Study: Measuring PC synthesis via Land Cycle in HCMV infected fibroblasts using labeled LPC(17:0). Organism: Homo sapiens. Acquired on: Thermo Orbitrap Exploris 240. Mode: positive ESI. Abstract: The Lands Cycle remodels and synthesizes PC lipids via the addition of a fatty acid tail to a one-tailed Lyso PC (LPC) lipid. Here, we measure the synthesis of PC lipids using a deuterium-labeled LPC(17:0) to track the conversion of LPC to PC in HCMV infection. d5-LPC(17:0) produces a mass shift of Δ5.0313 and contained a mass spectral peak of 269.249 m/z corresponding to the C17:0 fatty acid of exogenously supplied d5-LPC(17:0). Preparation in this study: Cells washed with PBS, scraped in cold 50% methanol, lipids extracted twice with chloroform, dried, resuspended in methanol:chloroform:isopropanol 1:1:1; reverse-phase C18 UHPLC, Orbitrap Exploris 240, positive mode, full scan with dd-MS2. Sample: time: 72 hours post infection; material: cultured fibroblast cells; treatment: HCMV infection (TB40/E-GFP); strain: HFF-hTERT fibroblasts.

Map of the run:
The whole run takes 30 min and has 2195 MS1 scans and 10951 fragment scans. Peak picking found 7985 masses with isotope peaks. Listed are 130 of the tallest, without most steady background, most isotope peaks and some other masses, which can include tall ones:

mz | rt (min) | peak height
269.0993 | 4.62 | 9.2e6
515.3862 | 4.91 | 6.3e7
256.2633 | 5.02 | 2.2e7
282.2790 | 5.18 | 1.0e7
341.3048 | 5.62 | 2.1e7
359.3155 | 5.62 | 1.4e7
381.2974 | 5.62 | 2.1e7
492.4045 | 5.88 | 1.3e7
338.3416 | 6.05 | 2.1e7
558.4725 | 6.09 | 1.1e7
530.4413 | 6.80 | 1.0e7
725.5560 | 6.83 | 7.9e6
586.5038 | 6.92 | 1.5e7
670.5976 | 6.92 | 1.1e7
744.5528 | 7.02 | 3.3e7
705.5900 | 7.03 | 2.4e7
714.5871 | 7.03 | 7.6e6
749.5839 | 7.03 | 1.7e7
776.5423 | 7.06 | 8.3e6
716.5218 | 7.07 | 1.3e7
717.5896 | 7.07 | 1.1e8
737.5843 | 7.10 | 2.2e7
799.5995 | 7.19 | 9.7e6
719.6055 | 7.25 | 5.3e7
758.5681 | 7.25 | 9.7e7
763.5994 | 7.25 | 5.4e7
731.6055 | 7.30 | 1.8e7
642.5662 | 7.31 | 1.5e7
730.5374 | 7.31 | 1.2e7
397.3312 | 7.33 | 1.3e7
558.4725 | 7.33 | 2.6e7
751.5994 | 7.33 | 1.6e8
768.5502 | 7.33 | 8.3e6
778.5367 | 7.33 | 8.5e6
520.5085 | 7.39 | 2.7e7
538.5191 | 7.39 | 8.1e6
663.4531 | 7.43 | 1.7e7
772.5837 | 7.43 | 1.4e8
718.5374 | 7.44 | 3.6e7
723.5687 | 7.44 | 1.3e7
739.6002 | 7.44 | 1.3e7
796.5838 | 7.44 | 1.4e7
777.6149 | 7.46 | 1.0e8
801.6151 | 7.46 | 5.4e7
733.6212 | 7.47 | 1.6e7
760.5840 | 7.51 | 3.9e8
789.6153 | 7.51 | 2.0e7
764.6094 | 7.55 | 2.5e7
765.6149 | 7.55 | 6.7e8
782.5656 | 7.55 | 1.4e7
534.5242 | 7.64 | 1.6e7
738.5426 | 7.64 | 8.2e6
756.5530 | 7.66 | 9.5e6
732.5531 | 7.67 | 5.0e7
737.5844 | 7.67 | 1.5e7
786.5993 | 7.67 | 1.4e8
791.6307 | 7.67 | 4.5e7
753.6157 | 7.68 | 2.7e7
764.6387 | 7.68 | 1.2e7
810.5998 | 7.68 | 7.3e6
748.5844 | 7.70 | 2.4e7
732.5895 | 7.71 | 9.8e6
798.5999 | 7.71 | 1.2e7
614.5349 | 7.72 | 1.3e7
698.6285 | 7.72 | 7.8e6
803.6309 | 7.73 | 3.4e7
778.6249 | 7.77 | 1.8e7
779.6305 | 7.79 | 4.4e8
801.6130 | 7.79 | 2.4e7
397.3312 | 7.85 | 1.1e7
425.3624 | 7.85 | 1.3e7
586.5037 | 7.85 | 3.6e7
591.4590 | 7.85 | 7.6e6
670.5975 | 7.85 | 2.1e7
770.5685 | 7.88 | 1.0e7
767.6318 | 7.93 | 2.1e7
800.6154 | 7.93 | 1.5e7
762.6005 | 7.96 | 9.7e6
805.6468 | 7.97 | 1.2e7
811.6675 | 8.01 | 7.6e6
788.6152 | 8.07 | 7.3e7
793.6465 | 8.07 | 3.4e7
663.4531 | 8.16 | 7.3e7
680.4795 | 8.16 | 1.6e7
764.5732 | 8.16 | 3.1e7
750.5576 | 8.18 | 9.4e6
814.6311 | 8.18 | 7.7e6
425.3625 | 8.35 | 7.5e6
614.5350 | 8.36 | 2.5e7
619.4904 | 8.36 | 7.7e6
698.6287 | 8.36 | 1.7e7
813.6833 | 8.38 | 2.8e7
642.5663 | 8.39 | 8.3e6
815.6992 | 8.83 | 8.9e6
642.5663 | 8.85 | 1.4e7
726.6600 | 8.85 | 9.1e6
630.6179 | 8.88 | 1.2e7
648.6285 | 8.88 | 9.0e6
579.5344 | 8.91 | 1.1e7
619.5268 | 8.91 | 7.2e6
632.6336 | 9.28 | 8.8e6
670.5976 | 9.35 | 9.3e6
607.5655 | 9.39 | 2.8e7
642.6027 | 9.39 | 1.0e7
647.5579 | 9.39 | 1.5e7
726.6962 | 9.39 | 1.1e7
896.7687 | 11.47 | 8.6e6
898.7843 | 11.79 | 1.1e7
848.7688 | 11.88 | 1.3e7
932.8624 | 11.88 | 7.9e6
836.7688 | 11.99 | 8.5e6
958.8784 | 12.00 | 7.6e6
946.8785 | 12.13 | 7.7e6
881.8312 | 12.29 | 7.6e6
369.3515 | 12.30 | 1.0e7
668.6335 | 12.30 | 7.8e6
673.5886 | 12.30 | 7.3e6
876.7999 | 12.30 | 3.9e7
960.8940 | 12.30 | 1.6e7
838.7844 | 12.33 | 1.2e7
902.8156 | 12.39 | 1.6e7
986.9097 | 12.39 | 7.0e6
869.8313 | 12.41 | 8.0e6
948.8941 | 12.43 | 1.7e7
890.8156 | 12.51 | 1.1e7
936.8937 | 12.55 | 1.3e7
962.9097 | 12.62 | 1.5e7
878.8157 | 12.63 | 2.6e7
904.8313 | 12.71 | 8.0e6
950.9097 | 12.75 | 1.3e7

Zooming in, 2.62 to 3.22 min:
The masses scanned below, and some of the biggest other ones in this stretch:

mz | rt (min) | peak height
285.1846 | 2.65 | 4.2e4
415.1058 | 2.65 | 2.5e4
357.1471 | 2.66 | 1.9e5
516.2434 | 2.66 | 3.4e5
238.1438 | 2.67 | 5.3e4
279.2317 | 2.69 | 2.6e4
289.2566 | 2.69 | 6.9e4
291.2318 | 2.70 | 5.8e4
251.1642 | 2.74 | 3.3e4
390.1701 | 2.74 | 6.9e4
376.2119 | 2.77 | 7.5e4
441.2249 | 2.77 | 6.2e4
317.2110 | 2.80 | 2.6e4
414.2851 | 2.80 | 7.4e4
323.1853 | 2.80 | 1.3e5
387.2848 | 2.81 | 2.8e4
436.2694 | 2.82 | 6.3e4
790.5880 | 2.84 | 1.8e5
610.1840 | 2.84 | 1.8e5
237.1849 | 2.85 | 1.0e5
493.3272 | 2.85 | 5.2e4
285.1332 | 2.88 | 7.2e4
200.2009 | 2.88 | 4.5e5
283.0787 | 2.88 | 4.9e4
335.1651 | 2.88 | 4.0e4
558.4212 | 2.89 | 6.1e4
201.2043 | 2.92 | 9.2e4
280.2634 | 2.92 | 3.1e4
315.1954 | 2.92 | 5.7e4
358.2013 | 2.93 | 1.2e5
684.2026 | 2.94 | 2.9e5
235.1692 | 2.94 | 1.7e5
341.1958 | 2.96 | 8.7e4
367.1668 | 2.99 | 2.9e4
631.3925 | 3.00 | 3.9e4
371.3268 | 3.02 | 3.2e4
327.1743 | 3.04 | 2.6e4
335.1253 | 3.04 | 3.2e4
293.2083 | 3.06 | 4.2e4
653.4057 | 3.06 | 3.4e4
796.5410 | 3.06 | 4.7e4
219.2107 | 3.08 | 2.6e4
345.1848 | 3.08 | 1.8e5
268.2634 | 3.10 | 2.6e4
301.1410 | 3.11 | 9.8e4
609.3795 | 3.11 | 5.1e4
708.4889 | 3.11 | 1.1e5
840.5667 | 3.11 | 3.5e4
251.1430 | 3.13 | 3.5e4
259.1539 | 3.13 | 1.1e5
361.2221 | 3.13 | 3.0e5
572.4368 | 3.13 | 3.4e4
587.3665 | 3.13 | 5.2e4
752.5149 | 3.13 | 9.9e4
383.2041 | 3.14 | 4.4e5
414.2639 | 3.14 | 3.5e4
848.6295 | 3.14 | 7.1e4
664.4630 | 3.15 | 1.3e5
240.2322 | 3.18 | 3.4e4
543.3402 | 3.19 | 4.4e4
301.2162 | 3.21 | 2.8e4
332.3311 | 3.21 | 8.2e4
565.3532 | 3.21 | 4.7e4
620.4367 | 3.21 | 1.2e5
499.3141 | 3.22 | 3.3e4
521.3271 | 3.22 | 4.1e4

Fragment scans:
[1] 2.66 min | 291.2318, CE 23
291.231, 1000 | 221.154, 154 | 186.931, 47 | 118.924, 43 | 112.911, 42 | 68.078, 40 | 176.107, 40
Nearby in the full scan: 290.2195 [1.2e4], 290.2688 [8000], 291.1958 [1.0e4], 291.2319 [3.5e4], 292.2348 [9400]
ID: Ion formula probably C19H31O2+.

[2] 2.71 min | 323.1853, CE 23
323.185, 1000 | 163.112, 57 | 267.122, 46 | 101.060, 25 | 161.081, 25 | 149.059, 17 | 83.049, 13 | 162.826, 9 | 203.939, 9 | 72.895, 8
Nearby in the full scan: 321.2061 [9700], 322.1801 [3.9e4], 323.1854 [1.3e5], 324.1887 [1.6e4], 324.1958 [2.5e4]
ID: Ion formula probably C18H27O5+. Estimated probability 0.81.
Annotated peaks:
  323.185: precursor
  267.122: C14H19O5+ (loss of C4H8)
  163.112: C11H15O+
  161.081: C7H13O4+
  149.059: C9H9O2+
  101.060: C5H9O2+
  83.049: C5H7O+

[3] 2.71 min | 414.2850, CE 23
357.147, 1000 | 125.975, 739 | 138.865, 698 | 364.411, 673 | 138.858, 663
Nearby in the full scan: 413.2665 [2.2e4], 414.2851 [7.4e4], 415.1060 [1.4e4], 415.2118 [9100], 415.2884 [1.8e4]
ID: Ion formula probably C22H40NO6+. Another ion of the same compound would help confirm this. Much of the strong signal is not assigned to this ion.

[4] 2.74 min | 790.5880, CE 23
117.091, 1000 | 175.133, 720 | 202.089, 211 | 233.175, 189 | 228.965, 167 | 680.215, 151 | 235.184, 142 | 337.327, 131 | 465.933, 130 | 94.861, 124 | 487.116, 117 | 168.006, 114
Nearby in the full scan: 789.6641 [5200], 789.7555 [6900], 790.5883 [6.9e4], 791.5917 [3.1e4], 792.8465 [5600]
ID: Likely CC(O)COC(C)COC(C)COC(C)COC(C)COC(C)COC(C)COC(C)COC(C)COC(C)COC(C)COC(C)COC(C)CO (C39H80O14, [M+NH4]+). Estimated probability 0.71. Likely class: Organooxygen compounds. This scan alone may not settle the call.
Annotated peaks:
  233.175: C12H25O4+
  175.133: C9H19O3+
  168.006: C7H4O5+•
  117.091: C6H13O2+
Chance of each structure for C39H80O14 [M+NH4]+:
  CC(O)COC(C)COC(C)COC(C)COC(C)COC(C)COC(C)COC(C)COC(C)COC(C)COC(C)COC(C)COC(C)CO, p=0.71
  something else, p=0.29

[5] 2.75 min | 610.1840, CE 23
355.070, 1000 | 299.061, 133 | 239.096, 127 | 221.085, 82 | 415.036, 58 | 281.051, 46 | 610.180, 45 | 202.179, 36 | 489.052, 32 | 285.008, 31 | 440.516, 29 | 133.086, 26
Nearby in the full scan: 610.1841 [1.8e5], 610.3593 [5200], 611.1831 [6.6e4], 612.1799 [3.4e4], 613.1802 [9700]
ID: Likely siloxane background ion. Estimated probability 0.95.

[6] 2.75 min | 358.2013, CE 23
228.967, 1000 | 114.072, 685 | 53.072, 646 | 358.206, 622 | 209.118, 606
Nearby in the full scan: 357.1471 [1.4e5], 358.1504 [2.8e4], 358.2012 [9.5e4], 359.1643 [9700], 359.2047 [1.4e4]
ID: Ion formula probably C21H28NO4+. This scan alone may not settle the call.

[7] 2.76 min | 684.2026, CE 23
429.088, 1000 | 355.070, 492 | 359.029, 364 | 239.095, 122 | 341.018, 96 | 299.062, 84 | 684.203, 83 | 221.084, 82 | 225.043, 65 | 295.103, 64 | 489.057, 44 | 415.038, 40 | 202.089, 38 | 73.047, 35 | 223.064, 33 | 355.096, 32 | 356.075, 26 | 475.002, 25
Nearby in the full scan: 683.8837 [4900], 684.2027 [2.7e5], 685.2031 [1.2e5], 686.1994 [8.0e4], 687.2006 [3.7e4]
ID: Likely siloxane background ion. Estimated probability 0.95.

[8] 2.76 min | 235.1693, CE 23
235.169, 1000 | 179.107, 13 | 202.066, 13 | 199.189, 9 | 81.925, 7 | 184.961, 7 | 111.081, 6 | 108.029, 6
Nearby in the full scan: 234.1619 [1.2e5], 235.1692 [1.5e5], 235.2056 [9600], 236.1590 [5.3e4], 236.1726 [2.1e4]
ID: Composition C15H23O2+; not identified further.

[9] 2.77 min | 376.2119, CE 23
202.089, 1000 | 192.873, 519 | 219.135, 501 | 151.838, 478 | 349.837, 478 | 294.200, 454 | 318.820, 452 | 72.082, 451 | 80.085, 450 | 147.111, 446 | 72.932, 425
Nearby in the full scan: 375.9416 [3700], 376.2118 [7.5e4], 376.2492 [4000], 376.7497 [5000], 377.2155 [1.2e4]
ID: Ion formula probably C21H30NO5+. Another ion of the same compound would help confirm this. Much of the strong signal is not assigned to this ion.

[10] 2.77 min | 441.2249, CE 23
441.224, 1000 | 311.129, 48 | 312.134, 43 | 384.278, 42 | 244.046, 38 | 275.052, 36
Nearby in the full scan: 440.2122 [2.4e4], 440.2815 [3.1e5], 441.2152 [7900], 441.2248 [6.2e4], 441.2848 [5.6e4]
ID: Ion formula probably C24H34NaO6+. The spectrum may be mixed.

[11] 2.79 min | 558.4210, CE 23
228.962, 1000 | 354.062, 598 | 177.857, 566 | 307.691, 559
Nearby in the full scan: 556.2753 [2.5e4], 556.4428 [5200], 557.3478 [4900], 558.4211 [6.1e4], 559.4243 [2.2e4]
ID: Composition C27H60NO10+; not identified further. This scan alone may not settle the call. Much of the strong signal is not assigned to this ion.

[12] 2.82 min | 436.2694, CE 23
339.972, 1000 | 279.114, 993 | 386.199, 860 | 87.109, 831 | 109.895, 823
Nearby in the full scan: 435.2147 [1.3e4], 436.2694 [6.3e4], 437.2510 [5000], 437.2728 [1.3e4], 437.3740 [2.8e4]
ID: Ion formula probably C24H38NO6+. Another ion of the same compound would help confirm this. Much of the strong signal is not assigned to this ion.

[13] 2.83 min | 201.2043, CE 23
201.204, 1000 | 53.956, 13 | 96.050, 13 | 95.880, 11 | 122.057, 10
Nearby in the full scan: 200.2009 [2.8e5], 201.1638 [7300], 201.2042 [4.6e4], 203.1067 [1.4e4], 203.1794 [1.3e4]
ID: Ion formula probably C12H26NO+. What was isolated is the M+1 isotope of that ion.

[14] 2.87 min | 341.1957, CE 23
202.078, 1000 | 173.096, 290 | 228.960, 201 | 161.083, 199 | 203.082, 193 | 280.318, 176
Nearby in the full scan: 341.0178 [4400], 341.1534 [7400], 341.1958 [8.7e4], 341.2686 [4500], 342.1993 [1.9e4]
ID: Ion formula probably C18H29O6+. Another ion of the same compound would help confirm this. Much of the strong signal is not assigned to this ion.

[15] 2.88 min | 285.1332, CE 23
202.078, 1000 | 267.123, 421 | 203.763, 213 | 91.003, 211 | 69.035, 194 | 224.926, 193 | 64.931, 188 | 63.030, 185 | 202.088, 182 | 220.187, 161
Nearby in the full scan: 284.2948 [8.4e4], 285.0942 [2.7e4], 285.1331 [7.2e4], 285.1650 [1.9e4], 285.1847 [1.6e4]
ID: Composition C14H21O6+; not identified further. This scan alone may not settle the call. The spectrum may be mixed.

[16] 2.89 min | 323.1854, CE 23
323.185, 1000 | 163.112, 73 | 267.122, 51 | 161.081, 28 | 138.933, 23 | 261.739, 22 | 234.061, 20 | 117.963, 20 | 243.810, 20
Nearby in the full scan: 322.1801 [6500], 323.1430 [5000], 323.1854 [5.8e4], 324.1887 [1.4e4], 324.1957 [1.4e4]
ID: Ion formula probably C18H27O5+. This scan alone may not settle the call. Estimated probability 0.80.
Annotated peaks:
  323.185: precursor
  267.122: C14H19O5+ (loss of C4H8)
  163.112: C11H15O+
  161.081: C7H13O4+

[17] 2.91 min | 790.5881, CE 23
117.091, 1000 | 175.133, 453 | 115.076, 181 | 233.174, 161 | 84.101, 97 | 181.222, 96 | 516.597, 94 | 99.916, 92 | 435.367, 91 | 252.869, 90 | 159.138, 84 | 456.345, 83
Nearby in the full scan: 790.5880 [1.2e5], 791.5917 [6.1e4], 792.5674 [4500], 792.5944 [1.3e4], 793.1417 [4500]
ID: Likely CC(O)COC(C)COC(C)COC(C)COC(C)COC(C)COC(C)COC(C)COC(C)COC(C)COC(C)COC(C)COC(C)CO (C39H80O14, [M+NH4]+). Estimated probability 0.73. Likely class: Organooxygen compounds.
Annotated peaks:
  435.367: C24H51O6+
  233.174: C12H25O4+
  175.133: C9H19O3+
  159.138: C9H19O2+
  117.091: C6H13O2+
  115.076: C6H11O2+
Chance of each structure for C39H80O14 [M+NH4]+:
  CC(O)COC(C)COC(C)COC(C)COC(C)COC(C)COC(C)COC(C)COC(C)COC(C)COC(C)COC(C)COC(C)CO, p=0.73
  something else, p=0.27

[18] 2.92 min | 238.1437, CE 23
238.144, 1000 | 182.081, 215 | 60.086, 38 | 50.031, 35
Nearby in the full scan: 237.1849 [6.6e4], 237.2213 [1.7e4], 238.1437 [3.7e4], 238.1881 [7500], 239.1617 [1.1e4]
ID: Likely formula C13H19NO3 ([M+H]+, ion C13H20NO3+). Estimated probability 0.74.
Annotated peaks:
  238.144: precursor
  182.081: C9H12NO3+ (loss of C4H8)

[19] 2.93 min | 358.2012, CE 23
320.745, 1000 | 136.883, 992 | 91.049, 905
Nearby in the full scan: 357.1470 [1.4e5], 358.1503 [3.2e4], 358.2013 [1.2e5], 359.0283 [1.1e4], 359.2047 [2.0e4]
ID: Ion formula probably C21H28NO4+. This scan alone may not settle the call.

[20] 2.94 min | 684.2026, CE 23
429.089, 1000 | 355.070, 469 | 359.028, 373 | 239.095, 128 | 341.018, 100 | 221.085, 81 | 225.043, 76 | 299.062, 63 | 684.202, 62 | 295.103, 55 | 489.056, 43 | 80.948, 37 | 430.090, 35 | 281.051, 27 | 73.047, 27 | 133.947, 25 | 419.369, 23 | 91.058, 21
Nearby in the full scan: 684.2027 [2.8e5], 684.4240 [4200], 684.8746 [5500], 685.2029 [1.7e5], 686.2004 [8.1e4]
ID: Likely siloxane background ion. Estimated probability 0.95.

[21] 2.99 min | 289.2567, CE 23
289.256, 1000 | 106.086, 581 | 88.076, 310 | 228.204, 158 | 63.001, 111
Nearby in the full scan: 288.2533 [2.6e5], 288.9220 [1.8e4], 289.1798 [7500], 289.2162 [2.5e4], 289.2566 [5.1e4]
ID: Lauryl diethanolamide, CCCCCCCCCCCC(=O)N(CCO)CCO or a close isomer (C16H33NO3, [M+H]+). Estimated probability 0.92. Likely class: Fatty Acyls. What was isolated is the M+1 isotope of that ion. The spectrum may be mixed.

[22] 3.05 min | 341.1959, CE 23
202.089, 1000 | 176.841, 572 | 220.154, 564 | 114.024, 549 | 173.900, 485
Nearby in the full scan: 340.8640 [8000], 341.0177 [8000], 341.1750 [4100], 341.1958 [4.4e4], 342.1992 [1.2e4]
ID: Ion formula probably C18H29O6+. Another ion of the same compound would help confirm this. Much of the strong signal is not assigned to this ion.

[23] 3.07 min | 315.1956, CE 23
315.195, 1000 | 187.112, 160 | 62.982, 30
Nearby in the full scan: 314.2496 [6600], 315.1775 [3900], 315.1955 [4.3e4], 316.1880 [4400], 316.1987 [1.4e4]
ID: Tentatively CC(C)c1ccc2c(c1)C(=O)CC1C(C)(C(=O)O)CCCC21C (C20H26O3, [M+H]+). This scan alone may not settle the call. Estimated probability 0.52.
Annotated peaks:
  315.195: precursor
  187.112: C13H15O+
Chance of each structure for C20H26O3 [M+H]+:
  CC(C)c1ccc2c(c1)C(=O)CC1C(C)(C(=O)O)CCCC21C, p=0.52
  CCc1c(C)ccc2c1C(=O)CC1C(C)(C(=O)O)CCCC21C, p=0.04
  CC(C)c1cc2c(cc1O)C1(C)CCCC3(C)C(=O)OC(C2)C31, p=0.03
  something else, p=0.41

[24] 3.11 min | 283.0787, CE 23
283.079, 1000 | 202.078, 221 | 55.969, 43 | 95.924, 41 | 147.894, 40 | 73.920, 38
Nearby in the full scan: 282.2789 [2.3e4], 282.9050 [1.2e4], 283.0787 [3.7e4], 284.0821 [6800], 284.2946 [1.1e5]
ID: Candidate ion formulas, none certain: C17H15O2S+, score 0.16.

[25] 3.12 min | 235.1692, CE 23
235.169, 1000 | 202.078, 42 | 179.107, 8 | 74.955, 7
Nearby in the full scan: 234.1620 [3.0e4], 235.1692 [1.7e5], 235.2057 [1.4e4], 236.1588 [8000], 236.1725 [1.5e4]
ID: Ion formula probably C15H23O2+. This scan alone may not settle the call.

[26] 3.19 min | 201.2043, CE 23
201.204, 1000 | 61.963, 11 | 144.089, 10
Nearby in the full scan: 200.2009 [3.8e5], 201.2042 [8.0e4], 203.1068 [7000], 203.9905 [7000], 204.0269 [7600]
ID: Ion formula probably C12H26NO+. What was isolated is the M+1 isotope of that ion.

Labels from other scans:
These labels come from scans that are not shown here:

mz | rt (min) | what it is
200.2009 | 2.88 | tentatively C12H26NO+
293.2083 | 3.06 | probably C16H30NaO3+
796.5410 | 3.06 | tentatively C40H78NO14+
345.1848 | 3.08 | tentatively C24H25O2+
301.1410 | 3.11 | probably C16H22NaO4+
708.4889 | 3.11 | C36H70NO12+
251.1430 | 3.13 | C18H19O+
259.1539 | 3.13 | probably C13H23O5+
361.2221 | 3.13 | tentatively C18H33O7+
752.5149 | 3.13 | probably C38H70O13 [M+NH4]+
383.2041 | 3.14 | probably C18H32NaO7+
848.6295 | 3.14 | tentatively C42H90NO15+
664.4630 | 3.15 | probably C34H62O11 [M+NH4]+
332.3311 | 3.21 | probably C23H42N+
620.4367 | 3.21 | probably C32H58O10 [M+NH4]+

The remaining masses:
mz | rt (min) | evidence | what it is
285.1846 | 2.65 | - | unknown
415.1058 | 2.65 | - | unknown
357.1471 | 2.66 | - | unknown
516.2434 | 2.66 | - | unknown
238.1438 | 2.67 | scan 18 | probably C13H19NO3 [M+H]+
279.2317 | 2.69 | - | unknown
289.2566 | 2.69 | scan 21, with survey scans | probably an isotope peak of 288.2533
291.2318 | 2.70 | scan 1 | tentatively C19H31O2+
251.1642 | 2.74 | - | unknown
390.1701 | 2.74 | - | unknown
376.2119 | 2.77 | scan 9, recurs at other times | tentatively C21H30NO5+ (the spectrum may be mixed) (perhaps background, or a peak's tail)
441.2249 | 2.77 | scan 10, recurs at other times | tentatively C24H34NaO6+ (the spectrum may be mixed) (perhaps background, or a peak's tail)
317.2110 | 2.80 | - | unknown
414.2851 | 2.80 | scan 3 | tentatively C22H40NO6+ (the spectrum may be mixed)
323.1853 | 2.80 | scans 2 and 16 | tentatively C18H27O5+
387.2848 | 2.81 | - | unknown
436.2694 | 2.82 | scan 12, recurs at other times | tentatively C24H38NO6+ (the spectrum may be mixed) (perhaps background, or a peak's tail)
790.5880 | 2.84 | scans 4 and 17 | likely CC(O)COC(C)COC(C)COC(C)COC(C)COC(C)COC(C)COC(C)COC(C)COC(C)COC(C)COC(C)COC(C)CO, C39H80O14 [M+NH4]+, usually a lab contaminant
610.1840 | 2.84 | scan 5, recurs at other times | probably a siloxane background ion (perhaps background, or a peak's tail)
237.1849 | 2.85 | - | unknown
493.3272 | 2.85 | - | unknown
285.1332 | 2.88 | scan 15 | probably C14H21O6+ (the spectrum may be mixed)
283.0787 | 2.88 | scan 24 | unknown
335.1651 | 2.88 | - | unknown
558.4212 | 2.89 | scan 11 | probably C27H60NO10+ (the spectrum may be mixed)
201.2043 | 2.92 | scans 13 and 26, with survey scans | probably an isotope peak of 200.2009
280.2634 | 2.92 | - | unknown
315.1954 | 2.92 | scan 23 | tentatively CC(C)c1ccc2c(c1)C(=O)CC1C(C)(C(=O)O)CCCC21C, C20H26O3 [M+H]+
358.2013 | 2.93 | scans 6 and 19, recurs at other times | tentatively C21H28NO4+ (perhaps background, or a peak's tail)
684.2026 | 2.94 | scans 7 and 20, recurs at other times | probably a siloxane background ion (perhaps background, or a peak's tail)
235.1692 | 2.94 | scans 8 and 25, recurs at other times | probably C15H23O2+ (perhaps background, or a peak's tail)
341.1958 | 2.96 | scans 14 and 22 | tentatively C18H29O6+ (the spectrum may be mixed)
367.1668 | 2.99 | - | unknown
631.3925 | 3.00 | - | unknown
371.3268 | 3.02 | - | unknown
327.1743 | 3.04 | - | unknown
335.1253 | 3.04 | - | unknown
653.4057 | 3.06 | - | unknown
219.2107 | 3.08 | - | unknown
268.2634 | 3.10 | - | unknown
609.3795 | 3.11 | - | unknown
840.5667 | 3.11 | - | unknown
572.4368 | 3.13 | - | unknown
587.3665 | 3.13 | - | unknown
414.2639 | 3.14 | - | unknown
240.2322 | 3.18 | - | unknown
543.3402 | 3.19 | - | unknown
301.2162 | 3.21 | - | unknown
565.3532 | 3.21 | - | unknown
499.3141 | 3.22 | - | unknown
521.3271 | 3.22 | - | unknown